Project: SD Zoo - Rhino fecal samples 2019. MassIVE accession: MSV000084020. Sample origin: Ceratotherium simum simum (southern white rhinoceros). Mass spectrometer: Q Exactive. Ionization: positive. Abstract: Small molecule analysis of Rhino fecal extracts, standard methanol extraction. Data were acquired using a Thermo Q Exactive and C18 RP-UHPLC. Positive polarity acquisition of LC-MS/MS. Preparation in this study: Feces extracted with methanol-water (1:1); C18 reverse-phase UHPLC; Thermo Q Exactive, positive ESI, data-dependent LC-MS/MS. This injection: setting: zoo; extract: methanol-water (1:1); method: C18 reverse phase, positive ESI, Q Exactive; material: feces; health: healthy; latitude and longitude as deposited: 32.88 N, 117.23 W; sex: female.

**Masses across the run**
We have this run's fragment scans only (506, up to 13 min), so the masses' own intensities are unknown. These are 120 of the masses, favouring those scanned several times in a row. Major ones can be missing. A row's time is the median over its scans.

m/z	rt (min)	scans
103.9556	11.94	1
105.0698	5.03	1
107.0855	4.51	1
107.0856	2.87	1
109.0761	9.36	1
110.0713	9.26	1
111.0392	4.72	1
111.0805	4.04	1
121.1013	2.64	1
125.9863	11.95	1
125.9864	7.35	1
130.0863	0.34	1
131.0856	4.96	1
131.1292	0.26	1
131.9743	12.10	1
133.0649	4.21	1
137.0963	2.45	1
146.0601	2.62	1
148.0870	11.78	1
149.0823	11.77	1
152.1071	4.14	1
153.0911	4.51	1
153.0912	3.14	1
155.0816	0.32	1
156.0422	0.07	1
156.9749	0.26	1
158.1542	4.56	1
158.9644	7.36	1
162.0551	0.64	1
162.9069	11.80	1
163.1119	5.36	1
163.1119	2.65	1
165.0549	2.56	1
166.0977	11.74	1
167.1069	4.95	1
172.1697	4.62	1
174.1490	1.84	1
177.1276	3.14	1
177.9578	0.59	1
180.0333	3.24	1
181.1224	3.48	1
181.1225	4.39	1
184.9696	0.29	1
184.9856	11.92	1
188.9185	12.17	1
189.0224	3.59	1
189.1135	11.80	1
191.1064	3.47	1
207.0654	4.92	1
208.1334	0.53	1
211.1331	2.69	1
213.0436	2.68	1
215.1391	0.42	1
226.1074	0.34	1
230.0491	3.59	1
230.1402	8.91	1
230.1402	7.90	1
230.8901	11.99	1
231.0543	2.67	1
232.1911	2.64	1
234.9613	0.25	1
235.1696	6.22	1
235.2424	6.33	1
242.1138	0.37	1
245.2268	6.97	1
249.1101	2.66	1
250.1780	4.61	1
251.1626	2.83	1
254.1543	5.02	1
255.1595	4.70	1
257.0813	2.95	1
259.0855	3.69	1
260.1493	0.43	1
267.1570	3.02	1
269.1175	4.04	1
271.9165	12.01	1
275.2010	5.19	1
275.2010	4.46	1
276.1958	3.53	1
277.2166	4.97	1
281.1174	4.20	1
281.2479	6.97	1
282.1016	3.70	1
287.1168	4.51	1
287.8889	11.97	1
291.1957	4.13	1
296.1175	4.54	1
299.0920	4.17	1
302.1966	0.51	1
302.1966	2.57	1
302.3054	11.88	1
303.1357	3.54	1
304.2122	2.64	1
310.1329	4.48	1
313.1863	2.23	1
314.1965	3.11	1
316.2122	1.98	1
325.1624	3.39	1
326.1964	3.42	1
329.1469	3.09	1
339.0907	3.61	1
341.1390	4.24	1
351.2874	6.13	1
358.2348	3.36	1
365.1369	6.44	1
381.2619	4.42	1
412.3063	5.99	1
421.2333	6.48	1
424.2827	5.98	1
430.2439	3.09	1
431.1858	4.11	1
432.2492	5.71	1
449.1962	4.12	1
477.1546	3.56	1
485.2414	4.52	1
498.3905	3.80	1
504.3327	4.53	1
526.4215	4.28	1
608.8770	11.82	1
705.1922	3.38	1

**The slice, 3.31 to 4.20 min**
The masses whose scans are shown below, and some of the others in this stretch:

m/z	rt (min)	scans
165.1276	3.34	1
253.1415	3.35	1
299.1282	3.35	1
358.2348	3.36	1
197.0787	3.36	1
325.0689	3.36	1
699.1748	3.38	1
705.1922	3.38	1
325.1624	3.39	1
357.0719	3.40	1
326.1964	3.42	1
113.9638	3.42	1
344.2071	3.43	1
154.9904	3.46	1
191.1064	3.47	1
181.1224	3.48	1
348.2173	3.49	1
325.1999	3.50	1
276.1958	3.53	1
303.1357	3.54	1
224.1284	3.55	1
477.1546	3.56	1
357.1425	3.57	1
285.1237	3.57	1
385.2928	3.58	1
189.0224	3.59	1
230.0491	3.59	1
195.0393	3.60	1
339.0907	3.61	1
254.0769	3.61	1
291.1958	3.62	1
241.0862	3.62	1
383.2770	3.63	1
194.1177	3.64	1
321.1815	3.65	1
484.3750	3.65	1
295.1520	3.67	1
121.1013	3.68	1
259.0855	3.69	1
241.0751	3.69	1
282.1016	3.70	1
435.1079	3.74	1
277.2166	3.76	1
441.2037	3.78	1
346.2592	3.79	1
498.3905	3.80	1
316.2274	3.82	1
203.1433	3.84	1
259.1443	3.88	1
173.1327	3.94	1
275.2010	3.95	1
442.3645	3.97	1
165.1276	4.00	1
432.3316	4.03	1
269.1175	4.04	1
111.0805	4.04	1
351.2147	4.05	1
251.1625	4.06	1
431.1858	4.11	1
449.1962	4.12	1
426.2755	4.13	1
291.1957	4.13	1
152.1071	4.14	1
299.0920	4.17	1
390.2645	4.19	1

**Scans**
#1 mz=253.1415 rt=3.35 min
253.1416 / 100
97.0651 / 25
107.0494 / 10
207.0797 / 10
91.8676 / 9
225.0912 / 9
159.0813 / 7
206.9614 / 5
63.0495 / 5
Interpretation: Low-mass fragments fit 97.0651 C6H9O+.

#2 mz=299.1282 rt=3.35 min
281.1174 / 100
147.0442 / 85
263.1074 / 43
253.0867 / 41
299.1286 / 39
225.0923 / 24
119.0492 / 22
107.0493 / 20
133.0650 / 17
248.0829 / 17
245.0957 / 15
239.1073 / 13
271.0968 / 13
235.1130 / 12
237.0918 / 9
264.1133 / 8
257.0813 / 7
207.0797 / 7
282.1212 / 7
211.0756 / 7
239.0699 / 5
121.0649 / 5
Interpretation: [M+H]+ of C18H18O4, probably Enterolactone, O=C1OCC(Cc2cccc(O)c2)C1Cc1cccc(O)c1.
Chance of each structure for C18H18O4 [M+H]+:
- 0.74 Enterolactone, O=C1OCC(Cc2cccc(O)c2)C1Cc1cccc(O)c1
- 0.26 not listed
Peak assignments:
- m/z 299.1286 precursor
- m/z 281.1174 C18H17O3+
- m/z 271.0968 C16H15O4+
- m/z 263.1074 C18H15O2+
- m/z 257.0813 C15H13O4+
- m/z 253.0867 C16H13O3+
- m/z 248.0829 C17H12O2+•
- m/z 245.0957 C18H13O+
- m/z 239.1073 C16H15O2+
- m/z 239.0699 C15H11O3+
- m/z 237.0918 C16H13O2+
- m/z 235.1130 C17H15O+
- m/z 225.0923 C15H13O2+
- m/z 211.0756 C14H11O2+
- m/z 147.0442 C9H7O2+
- m/z 133.0650 C9H9O+
- m/z 121.0649 C8H9O+
- m/z 119.0492 C8H7O+
- m/z 107.0493 C7H7O+

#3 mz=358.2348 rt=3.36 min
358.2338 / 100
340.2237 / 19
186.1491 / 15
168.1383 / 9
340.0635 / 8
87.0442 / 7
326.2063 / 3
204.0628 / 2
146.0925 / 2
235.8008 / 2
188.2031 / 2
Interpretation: Best ion formula, uncertain: C17H32N3O5+. This scan alone may not settle the call.
Peak assignments:
- m/z 358.2338 precursor
- m/z 340.2237 C17H30N3O4+
- m/z 204.0628 C6H10N3O5+
- m/z 186.1491 C10H20NO2+
- m/z 168.1383 C10H18NO+
- m/z 146.0925 C5H12N3O2+
- m/z 87.0442 C4H7O2+

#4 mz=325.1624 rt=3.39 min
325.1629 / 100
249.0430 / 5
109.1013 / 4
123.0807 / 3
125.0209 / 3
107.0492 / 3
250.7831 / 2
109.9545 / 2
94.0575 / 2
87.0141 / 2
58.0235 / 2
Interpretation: Best ion formula, uncertain: C15H26NaO6+. This scan alone may not settle the call.

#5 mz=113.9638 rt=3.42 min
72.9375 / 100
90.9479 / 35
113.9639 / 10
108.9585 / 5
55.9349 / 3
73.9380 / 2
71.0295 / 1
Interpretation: Probably not a sample metabolite as such: iron adduct ion, FeC2H4NO+.

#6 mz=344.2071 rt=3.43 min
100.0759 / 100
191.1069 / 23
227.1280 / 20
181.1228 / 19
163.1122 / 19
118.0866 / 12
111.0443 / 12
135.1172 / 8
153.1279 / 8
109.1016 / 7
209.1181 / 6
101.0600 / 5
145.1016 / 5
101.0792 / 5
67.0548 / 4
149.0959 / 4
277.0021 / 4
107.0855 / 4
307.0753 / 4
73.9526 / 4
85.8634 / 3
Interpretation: Ion C17H30NO6+, likely [M+H]+ of C17H29NO6; structure open.
Peak assignments:
- m/z 227.1280 C12H19O4+
- m/z 209.1181 C12H17O3+
- m/z 181.1228 C11H17O2+
- m/z 163.1122 C11H15O+
- m/z 153.1279 C10H17O+
- m/z 149.0959 C10H13O+
- m/z 145.1016 C11H13+
- m/z 135.1172 C10H15+
- m/z 118.0866 C5H12NO2+
- m/z 111.0443 C6H7O2+
- m/z 109.1016 C8H13+
- m/z 101.0600 C5H9O2+
- m/z 100.0759 C5H10NO+
- m/z 67.0548 C5H7+

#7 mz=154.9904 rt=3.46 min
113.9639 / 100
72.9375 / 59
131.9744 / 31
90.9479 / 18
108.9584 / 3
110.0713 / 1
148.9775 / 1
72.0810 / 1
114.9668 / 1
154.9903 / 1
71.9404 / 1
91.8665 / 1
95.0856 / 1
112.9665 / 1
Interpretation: Likely inorganic or metal-containing ion.

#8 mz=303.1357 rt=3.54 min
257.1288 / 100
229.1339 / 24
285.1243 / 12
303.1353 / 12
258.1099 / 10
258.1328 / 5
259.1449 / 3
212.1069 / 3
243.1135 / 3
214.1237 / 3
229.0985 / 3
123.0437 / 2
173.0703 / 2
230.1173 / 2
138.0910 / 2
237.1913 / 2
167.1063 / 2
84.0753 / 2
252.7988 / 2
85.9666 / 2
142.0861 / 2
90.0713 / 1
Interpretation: Ion C16H19N2O4+, likely [M+H]+ of C16H18N2O4; structure open.
Chance of each structure for C16H18N2O4 [M+H]+:
- 0.10 C=CC1=C(C)C(=CC2=C(C)C(CCC(=O)O)C(=O)N2)NC1=O
- 0.07 CCC1=C(C)C(=O)NC1=CC1=NC(=O)C(CCC(=O)O)=C1C (in silico)
- 0.83 not listed
Peak assignments:
- m/z 303.1353 precursor
- m/z 285.1243 C16H17N2O3+
- m/z 257.1288 C15H17N2O2+
- m/z 229.1339 C14H17N2O+

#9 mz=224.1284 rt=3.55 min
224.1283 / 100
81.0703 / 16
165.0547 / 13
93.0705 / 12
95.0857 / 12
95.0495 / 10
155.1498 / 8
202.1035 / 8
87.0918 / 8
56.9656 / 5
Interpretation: Ion formula C12H18NO3+; adduct and structure open.
Peak assignments:
- m/z 224.1283 precursor
- m/z 165.0547 C9H9O3+
- m/z 95.0857 C7H11+
- m/z 95.0495 C6H7O+
- m/z 93.0705 C7H9+
- m/z 81.0703 C6H9+

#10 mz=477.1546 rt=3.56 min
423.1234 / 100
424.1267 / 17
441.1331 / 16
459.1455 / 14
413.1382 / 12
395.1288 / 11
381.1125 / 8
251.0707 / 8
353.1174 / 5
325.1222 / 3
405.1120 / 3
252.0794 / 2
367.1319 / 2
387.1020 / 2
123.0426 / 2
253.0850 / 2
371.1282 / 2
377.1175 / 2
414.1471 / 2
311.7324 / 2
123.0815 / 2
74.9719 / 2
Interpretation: Ion C27H25O8+, likely [M+H]+ of C27H24O8; structure open.
Peak assignments:
- m/z 459.1455 C27H23O7+
- m/z 441.1331 C27H21O6+
- m/z 423.1234 C27H19O5+
- m/z 413.1382 C26H21O5+
- m/z 395.1288 C26H19O4+
- m/z 381.1125 C25H17O4+
- m/z 353.1174 C24H17O3+
- m/z 251.0707 C16H11O3+

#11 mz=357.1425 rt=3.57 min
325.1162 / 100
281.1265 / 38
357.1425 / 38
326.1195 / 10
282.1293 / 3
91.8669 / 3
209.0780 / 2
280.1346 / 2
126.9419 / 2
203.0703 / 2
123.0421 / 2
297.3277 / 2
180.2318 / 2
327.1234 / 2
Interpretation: Ion C17H22N2NaO5+, likely [M+Na]+ of C17H22N2O5; structure open. Class: Carboxylic acids and derivatives.
Peak assignments:
- m/z 357.1425 precursor
- m/z 325.1162 C16H18N2NaO4+
- m/z 281.1265 C15H18N2NaO2+

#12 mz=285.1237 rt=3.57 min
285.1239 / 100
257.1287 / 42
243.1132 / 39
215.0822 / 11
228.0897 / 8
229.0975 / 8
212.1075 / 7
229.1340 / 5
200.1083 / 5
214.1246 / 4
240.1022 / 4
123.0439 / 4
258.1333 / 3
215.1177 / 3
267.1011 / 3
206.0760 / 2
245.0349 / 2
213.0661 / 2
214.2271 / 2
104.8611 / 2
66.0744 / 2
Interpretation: Ion formula C16H17N2O3+; adduct and structure open.
Chance of each structure for C16H16N2O3 [M+H]+:
- 0.06 CCCc1cc(=O)[nH]c2c1C(=O)C1=C(NC=CC1C)C2=O
- 0.04 CCC1=C(C)C(=O)n2c1cc1c(C)c(C=O)c(C)n1c2=O
- 0.90 not listed
Peak assignments:
- m/z 285.1239 precursor
- m/z 257.1287 C15H17N2O2+
- m/z 243.1132 C14H15N2O2+
- m/z 240.1022 C15H14NO2+
- m/z 229.1340 C14H17N2O+
- m/z 229.0975 C13H13N2O2+
- m/z 228.0897 C13H12N2O2+•
- m/z 215.1177 C13H15N2O+
- m/z 215.0822 C12H11N2O2+
- m/z 213.0661 C12H9N2O2+
- m/z 212.1075 C14H14NO+
- m/z 200.1083 C13H14NO+
- m/z 123.0439 C7H7O2+

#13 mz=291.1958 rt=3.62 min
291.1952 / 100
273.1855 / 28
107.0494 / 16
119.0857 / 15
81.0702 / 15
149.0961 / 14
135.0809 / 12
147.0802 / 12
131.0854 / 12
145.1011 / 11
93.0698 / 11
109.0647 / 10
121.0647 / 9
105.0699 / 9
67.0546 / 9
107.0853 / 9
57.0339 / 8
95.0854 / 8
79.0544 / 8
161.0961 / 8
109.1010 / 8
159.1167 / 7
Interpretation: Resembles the [M+H-H2O]+ spectrum of FA 18:4;O (m/z 275.2006); the precursor differs by +O. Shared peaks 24, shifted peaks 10. That gives C18H27O3+. The link is tentative.
Peak assignments:
- m/z 291.1952 precursor
- m/z 273.1855 C18H25O2+
- m/z 161.0961 C11H13O+
- m/z 159.1167 C12H15+
- m/z 149.0961 C10H13O+
- m/z 147.0802 C10H11O+
- m/z 145.1011 C11H13+
- m/z 135.0809 C9H11O+
- m/z 131.0854 C10H11+
- m/z 121.0647 C8H9O+
- m/z 119.0857 C9H11+
- m/z 109.1010 C8H13+
- m/z 109.0647 C7H9O+
- m/z 107.0853 C8H11+
- m/z 107.0494 C7H7O+
- m/z 105.0699 C8H9+
- m/z 95.0854 C7H11+
- m/z 93.0698 C7H9+
- m/z 81.0702 C6H9+
- m/z 79.0544 C6H7+
- m/z 67.0546 C5H7+
- m/z 57.0339 C3H5O+

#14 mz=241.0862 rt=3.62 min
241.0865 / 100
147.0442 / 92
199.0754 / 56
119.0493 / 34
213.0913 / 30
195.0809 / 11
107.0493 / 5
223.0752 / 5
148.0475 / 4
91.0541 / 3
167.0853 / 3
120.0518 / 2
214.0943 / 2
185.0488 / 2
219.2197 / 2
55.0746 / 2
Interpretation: Ion C15H13O3+, likely [M+H]+ of C15H12O3; structure open.
Chance of each structure for C15H12O3 [M+H]+:
- 0.06 2,3-bis(4-hydroxyphenyl)prop-2-enal, O=CC(=Cc1ccc(O)cc1)c1ccc(O)cc1
- 0.03 3,3-bis(4-hydroxyphenyl)prop-2-enal, O=CC=C(c1ccc(O)cc1)c1ccc(O)cc1
- 0.03 3-(4-hydroxyphenyl)-1H-isochromen-7-ol, Oc1ccc(C2=Cc3ccc(O)cc3CO2)cc1
- 0.88 not listed
Peak assignments:
- m/z 241.0865 precursor
- m/z 223.0752 C15H11O2+
- m/z 213.0913 C14H13O2+
- m/z 199.0754 C13H11O2+
- m/z 195.0809 C14H11O+
- m/z 147.0442 C9H7O2+
- m/z 119.0493 C8H7O+
- m/z 107.0493 C7H7O+

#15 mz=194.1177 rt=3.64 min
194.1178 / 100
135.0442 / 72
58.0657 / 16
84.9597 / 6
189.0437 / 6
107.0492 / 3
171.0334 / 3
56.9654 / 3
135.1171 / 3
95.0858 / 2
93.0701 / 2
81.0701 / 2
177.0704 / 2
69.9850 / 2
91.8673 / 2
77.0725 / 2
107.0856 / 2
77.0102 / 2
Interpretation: Ion formula C11H16NO2+; adduct and structure open.
Peak assignments:
- m/z 194.1178 precursor
- m/z 135.0442 C8H7O2+
- m/z 107.0492 C7H7O+
- m/z 58.0657 C3H8N+

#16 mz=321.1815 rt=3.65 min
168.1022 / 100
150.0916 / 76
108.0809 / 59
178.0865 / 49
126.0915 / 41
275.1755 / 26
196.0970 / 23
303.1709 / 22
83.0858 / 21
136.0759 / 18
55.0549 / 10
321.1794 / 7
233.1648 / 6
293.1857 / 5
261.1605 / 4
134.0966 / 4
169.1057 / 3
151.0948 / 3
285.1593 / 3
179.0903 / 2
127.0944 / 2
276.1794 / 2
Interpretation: Ion C17H25N2O4+, likely [M+H]+ of C17H24N2O4; structure open.
Peak assignments:
- m/z 321.1794 precursor
- m/z 303.1709 C17H23N2O3+
- m/z 293.1857 C16H25N2O3+
- m/z 275.1755 C16H23N2O2+
- m/z 261.1605 C15H21N2O2+
- m/z 233.1648 C14H21N2O+
- m/z 196.0970 C10H14NO3+
- m/z 178.0865 C10H12NO2+
- m/z 168.1022 C9H14NO2+
- m/z 150.0916 C9H12NO+
- m/z 136.0759 C8H10NO+
- m/z 134.0966 C9H12N+
- m/z 126.0915 C7H12NO+
- m/z 108.0809 C7H10N+
- m/z 83.0858 C6H11+
- m/z 55.0549 C4H7+

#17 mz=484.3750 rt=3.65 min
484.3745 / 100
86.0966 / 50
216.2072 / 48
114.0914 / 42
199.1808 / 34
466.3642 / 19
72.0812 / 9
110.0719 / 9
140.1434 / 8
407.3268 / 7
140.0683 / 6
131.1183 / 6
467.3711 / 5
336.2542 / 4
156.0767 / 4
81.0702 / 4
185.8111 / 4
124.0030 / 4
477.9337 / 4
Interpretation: Best ion formula, uncertain: C26H50N3O5+.
Peak assignments:
- m/z 484.3745 precursor
- m/z 466.3642 C26H48N3O4+
- m/z 407.3268 C24H43N2O3+
- m/z 336.2542 C20H34NO3+
- m/z 216.2072 C11H26N3O+
- m/z 199.1808 C11H23N2O+
- m/z 156.0767 C6H10N3O2+
- m/z 140.1434 C9H18N+
- m/z 131.1183 C6H15N2O+
- m/z 114.0914 C6H12NO+
- m/z 110.0719 C5H8N3+
- m/z 86.0966 C5H12N+
- m/z 81.0702 C6H9+
- m/z 72.0812 C4H10N+

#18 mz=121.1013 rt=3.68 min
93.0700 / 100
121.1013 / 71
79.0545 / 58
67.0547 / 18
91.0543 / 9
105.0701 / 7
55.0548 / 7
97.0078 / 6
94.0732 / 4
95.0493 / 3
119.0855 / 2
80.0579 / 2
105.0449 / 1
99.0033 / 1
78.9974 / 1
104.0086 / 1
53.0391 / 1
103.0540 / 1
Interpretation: Ion formula C9H13+; adduct and structure open. May be an in-source fragment.
Peak assignments:
- m/z 121.1013 precursor
- m/z 105.0701 C8H9+
- m/z 93.0700 C7H9+
- m/z 91.0543 C7H7+
- m/z 79.0545 C6H7+
- m/z 67.0547 C5H7+
- m/z 55.0548 C4H7+

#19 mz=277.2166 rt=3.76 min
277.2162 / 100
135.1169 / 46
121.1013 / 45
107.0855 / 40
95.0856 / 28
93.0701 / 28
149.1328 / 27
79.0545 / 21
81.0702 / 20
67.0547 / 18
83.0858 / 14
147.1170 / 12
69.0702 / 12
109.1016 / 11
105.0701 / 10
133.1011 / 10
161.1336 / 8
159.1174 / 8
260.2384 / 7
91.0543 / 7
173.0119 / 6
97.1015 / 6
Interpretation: Ion formula C18H29O2+; adduct and structure open.
Peak assignments:
- m/z 277.2162 precursor
- m/z 161.1336 C12H17+
- m/z 159.1174 C12H15+
- m/z 149.1328 C11H17+
- m/z 147.1170 C11H15+
- m/z 135.1169 C10H15+
- m/z 133.1011 C10H13+
- m/z 121.1013 C9H13+
- m/z 109.1016 C8H13+
- m/z 107.0855 C8H11+
- m/z 105.0701 C8H9+
- m/z 97.1015 C7H13+
- m/z 95.0856 C7H11+
- m/z 93.0701 C7H9+
- m/z 91.0543 C7H7+
- m/z 83.0858 C6H11+
- m/z 81.0702 C6H9+
- m/z 79.0545 C6H7+
- m/z 69.0702 C5H9+
- m/z 67.0547 C5H7+

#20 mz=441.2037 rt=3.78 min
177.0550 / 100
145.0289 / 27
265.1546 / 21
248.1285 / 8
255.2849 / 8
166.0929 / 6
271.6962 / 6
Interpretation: C24H28N2O6, seen as [M+H]+; assigned to Diferuloyl putrescine, COc1cc(C=CC(=O)NCCCCNC(=O)C=Cc2ccc(O)c(OC)c2)ccc1O. Class: Cinnamic acids and derivatives.
Chance of each structure for C24H28N2O6 [M+H]+:
- 0.93 Diferuloyl putrescine, COc1cc(C=CC(=O)NCCCCNC(=O)C=Cc2ccc(O)c(OC)c2)ccc1O
- 0.07 not listed
Peak assignments:
- m/z 265.1546 C14H21N2O3+
- m/z 248.1285 C14H18NO3+
- m/z 177.0550 C10H9O3+ feruloyl acylium
- m/z 145.0289 C9H5O2+

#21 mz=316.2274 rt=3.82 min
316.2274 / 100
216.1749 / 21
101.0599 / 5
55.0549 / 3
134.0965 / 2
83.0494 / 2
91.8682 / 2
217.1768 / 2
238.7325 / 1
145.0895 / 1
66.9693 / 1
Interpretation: Ion formula C20H30NO2+; adduct and structure open.
Peak assignments:
- m/z 316.2274 precursor
- m/z 216.1749 C15H22N+
- m/z 134.0965 C9H12N+
- m/z 101.0599 C5H9O2+
- m/z 83.0494 C5H7O+
- m/z 55.0549 C4H7+

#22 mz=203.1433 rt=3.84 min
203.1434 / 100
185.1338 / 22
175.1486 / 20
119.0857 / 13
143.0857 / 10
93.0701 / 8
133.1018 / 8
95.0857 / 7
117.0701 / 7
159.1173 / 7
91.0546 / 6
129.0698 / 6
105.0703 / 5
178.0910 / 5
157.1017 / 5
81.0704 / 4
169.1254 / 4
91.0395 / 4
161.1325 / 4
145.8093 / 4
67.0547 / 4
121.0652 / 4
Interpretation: Ion formula C14H19O+; adduct and structure open.
Peak assignments:
- m/z 203.1434 precursor
- m/z 185.1338 C14H17+
- m/z 175.1486 C13H19+
- m/z 161.1325 C12H17+
- m/z 159.1173 C12H15+
- m/z 157.1017 C12H13+
- m/z 143.0857 C11H11+
- m/z 133.1018 C10H13+
- m/z 129.0698 C10H9+
- m/z 121.0652 C8H9O+
- m/z 119.0857 C9H11+
- m/z 117.0701 C9H9+
- m/z 105.0703 C8H9+
- m/z 95.0857 C7H11+
- m/z 93.0701 C7H9+
- m/z 91.0546 C7H7+
- m/z 81.0704 C6H9+
- m/z 67.0547 C5H7+

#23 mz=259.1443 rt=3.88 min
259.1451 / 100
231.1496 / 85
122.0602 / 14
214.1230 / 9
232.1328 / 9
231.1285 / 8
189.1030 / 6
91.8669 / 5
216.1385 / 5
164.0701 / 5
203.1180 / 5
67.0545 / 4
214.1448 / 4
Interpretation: Ion formula C15H19N2O2+; adduct and structure open.
Peak assignments:
- m/z 259.1451 precursor
- m/z 232.1328 C14H18NO2+
- m/z 231.1496 C14H19N2O+
- m/z 216.1385 C14H18NO+
- m/z 214.1230 C14H16NO+
- m/z 203.1180 C12H15N2O+
- m/z 189.1030 C11H13N2O+
- m/z 164.0701 C9H10NO2+
- m/z 122.0602 C7H8NO+
- m/z 67.0545 C5H7+

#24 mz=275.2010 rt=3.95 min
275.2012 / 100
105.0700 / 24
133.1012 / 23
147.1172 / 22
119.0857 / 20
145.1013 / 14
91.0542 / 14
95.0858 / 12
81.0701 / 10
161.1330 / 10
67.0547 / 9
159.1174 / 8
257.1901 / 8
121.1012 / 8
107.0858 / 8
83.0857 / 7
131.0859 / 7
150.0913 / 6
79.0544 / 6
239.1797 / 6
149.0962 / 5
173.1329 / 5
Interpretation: Ion formula C18H27O2+; adduct and structure open. Class: Fatty Acyls.
Peak assignments:
- m/z 275.2012 precursor
- m/z 257.1901 C18H25O+
- m/z 239.1797 C18H23+
- m/z 173.1329 C13H17+
- m/z 161.1330 C12H17+
- m/z 159.1174 C12H15+
- m/z 149.0962 C10H13O+
- m/z 147.1172 C11H15+
- m/z 145.1013 C11H13+
- m/z 133.1012 C10H13+
- m/z 131.0859 C10H11+
- m/z 121.1012 C9H13+
- m/z 119.0857 C9H11+
- m/z 107.0858 C8H11+
- m/z 105.0700 C8H9+
- m/z 95.0858 C7H11+
- m/z 91.0542 C7H7+
- m/z 83.0857 C6H11+
- m/z 81.0701 C6H9+
- m/z 79.0544 C6H7+
- m/z 67.0547 C5H7+

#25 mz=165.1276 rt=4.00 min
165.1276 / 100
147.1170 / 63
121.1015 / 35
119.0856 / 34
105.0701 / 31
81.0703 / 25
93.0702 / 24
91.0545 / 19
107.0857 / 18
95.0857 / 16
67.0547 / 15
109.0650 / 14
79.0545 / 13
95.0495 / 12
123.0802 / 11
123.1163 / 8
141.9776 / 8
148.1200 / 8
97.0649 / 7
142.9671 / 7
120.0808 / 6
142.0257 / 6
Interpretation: Ion formula C11H17O+; adduct and structure open. Class: Organooxygen compounds.
Peak assignments:
- m/z 165.1276 precursor
- m/z 147.1170 C11H15+
- m/z 123.1163 C9H15+
- m/z 123.0802 C8H11O+
- m/z 121.1015 C9H13+
- m/z 119.0856 C9H11+
- m/z 109.0650 C7H9O+
- m/z 107.0857 C8H11+
- m/z 105.0701 C8H9+
- m/z 97.0649 C6H9O+
- m/z 95.0857 C7H11+
- m/z 95.0495 C6H7O+
- m/z 93.0702 C7H9+
- m/z 91.0545 C7H7+
- m/z 81.0703 C6H9+
- m/z 79.0545 C6H7+
- m/z 67.0547 C5H7+

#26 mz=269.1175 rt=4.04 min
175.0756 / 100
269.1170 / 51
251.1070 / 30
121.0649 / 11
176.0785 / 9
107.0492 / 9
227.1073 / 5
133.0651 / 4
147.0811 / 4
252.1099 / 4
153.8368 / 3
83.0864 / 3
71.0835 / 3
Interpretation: Ion formula C17H17O3+; adduct and structure open.
Peak assignments:
- m/z 269.1170 precursor
- m/z 251.1070 C17H15O2+
- m/z 227.1073 C15H15O2+
- m/z 175.0756 C11H11O2+
- m/z 133.0651 C9H9O+
- m/z 121.0649 C8H9O+
- m/z 107.0492 C7H7O+

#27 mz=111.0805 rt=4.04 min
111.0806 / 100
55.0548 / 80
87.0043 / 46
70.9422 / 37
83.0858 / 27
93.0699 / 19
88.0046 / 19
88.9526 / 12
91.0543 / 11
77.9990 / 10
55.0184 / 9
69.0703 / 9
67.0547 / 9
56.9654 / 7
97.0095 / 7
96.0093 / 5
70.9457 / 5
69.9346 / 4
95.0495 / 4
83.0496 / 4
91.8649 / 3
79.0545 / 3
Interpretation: Ion formula C7H11O+; adduct and structure open.
Peak assignments:
- m/z 111.0806 precursor
- m/z 95.0495 C6H7O+
- m/z 93.0699 C7H9+
- m/z 83.0858 C6H11+
- m/z 83.0496 C5H7O+
- m/z 69.0703 C5H9+
- m/z 67.0547 C5H7+
- m/z 55.0548 C4H7+
- m/z 55.0184 C3H3O+

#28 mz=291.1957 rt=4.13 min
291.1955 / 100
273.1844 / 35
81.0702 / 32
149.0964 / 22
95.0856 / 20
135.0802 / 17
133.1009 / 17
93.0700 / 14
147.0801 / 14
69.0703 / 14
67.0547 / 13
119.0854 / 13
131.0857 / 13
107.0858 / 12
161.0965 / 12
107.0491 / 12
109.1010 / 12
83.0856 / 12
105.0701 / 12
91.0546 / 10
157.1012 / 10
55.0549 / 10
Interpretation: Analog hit: FA 18:3;O | [M+H-H2O]+ | delta +13.9793 | +O -H2. (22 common, 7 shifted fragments) Ion formula C18H27O3+. The scaffold is a hypothesis.
Peak assignments:
- m/z 291.1955 precursor
- m/z 273.1844 C18H25O2+
- m/z 161.0965 C11H13O+
- m/z 157.1012 C12H13+
- m/z 149.0964 C10H13O+
- m/z 147.0801 C10H11O+
- m/z 135.0802 C9H11O+
- m/z 133.1009 C10H13+
- m/z 131.0857 C10H11+
- m/z 119.0854 C9H11+
- m/z 109.1010 C8H13+
- m/z 107.0858 C8H11+
- m/z 107.0491 C7H7O+
- m/z 105.0701 C8H9+
- m/z 95.0856 C7H11+
- m/z 93.0700 C7H9+
- m/z 91.0546 C7H7+
- m/z 83.0856 C6H11+
- m/z 81.0702 C6H9+
- m/z 69.0703 C5H9+
- m/z 67.0547 C5H7+
- m/z 55.0549 C4H7+

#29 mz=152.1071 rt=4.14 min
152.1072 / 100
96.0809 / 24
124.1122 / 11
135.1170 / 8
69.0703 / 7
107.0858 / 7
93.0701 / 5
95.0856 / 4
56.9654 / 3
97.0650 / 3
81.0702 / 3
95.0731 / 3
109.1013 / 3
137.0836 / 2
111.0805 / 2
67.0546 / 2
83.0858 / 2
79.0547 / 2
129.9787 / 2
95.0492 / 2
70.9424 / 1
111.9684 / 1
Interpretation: Ion formula C9H14NO+; adduct and structure open.
Peak assignments:
- m/z 152.1072 precursor
- m/z 124.1122 C8H14N+
- m/z 111.0805 C7H11O+
- m/z 109.1013 C8H13+
- m/z 107.0858 C8H11+
- m/z 97.0650 C6H9O+
- m/z 96.0809 C6H10N+
- m/z 95.0856 C7H11+
- m/z 95.0492 C6H7O+
- m/z 93.0701 C7H9+
- m/z 83.0858 C6H11+
- m/z 81.0702 C6H9+
- m/z 79.0547 C6H7+
- m/z 69.0703 C5H9+
- m/z 67.0546 C5H7+

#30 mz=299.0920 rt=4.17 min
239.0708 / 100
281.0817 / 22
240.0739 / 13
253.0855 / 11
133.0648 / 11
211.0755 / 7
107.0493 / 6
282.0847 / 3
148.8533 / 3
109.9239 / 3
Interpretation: Ion formula C17H15O5+; adduct and structure open.
Peak assignments:
- m/z 281.0817 C17H13O4+
- m/z 253.0855 C16H13O3+
- m/z 239.0708 C15H11O3+
- m/z 211.0755 C14H11O2+
- m/z 133.0648 C9H9O+
- m/z 107.0493 C7H7O+

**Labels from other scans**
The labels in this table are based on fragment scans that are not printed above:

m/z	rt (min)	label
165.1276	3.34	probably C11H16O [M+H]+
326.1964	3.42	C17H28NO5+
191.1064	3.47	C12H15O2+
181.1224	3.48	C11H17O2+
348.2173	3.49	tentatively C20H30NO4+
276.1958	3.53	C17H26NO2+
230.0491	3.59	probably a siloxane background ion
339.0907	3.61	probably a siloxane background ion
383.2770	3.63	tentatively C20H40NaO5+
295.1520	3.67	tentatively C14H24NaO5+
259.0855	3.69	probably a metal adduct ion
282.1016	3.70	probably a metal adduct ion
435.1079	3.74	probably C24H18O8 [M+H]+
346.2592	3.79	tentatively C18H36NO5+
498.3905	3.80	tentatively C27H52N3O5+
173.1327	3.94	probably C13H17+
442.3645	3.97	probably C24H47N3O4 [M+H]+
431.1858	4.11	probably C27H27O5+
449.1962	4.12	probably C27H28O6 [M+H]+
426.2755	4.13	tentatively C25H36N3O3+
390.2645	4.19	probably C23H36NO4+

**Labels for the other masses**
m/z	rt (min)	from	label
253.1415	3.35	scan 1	unknown
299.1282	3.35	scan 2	likely Enterolactone, C18H18O4 [M+H]+
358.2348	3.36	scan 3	tentatively C17H32N3O5+
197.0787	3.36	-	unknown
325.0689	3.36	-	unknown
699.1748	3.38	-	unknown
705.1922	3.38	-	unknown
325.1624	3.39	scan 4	tentatively C15H26NaO6+
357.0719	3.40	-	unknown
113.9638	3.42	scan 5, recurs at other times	probably an iron adduct ion (perhaps background, or a peak's tail)
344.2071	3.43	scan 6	probably C17H29NO6 [M+H]+
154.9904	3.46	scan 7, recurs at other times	probably an inorganic or metal-containing ion (perhaps background, or a peak's tail)
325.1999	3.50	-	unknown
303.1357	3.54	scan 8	probably C16H18N2O4 [M+H]+
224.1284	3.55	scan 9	C12H18NO3+
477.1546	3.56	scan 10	probably C27H24O8 [M+H]+
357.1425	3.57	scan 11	probably C17H22N2O5 [M+Na]+
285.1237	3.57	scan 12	C16H17N2O3+
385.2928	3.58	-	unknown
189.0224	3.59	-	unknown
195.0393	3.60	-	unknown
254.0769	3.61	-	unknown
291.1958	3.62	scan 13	C18H27O3+
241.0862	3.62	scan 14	probably C15H12O3 [M+H]+
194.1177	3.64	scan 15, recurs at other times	C11H16NO2+ (perhaps background, or a peak's tail)
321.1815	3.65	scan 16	probably C17H24N2O4 [M+H]+
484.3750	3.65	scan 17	tentatively C26H50N3O5+
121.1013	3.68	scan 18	C9H13+
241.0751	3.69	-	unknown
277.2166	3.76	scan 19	C18H29O2+
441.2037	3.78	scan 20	Diferuloyl putrescine, C24H28N2O6 [M+H]+
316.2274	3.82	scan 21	C20H30NO2+
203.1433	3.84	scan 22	C14H19O+
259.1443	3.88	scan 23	C15H19N2O2+
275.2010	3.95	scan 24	C18H27O2+
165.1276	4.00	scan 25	C11H17O+
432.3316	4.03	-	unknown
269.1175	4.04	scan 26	C17H17O3+
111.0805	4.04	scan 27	C7H11O+
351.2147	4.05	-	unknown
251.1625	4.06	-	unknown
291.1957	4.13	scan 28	C18H27O3+
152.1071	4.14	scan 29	C9H14NO+
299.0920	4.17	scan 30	C17H15O5+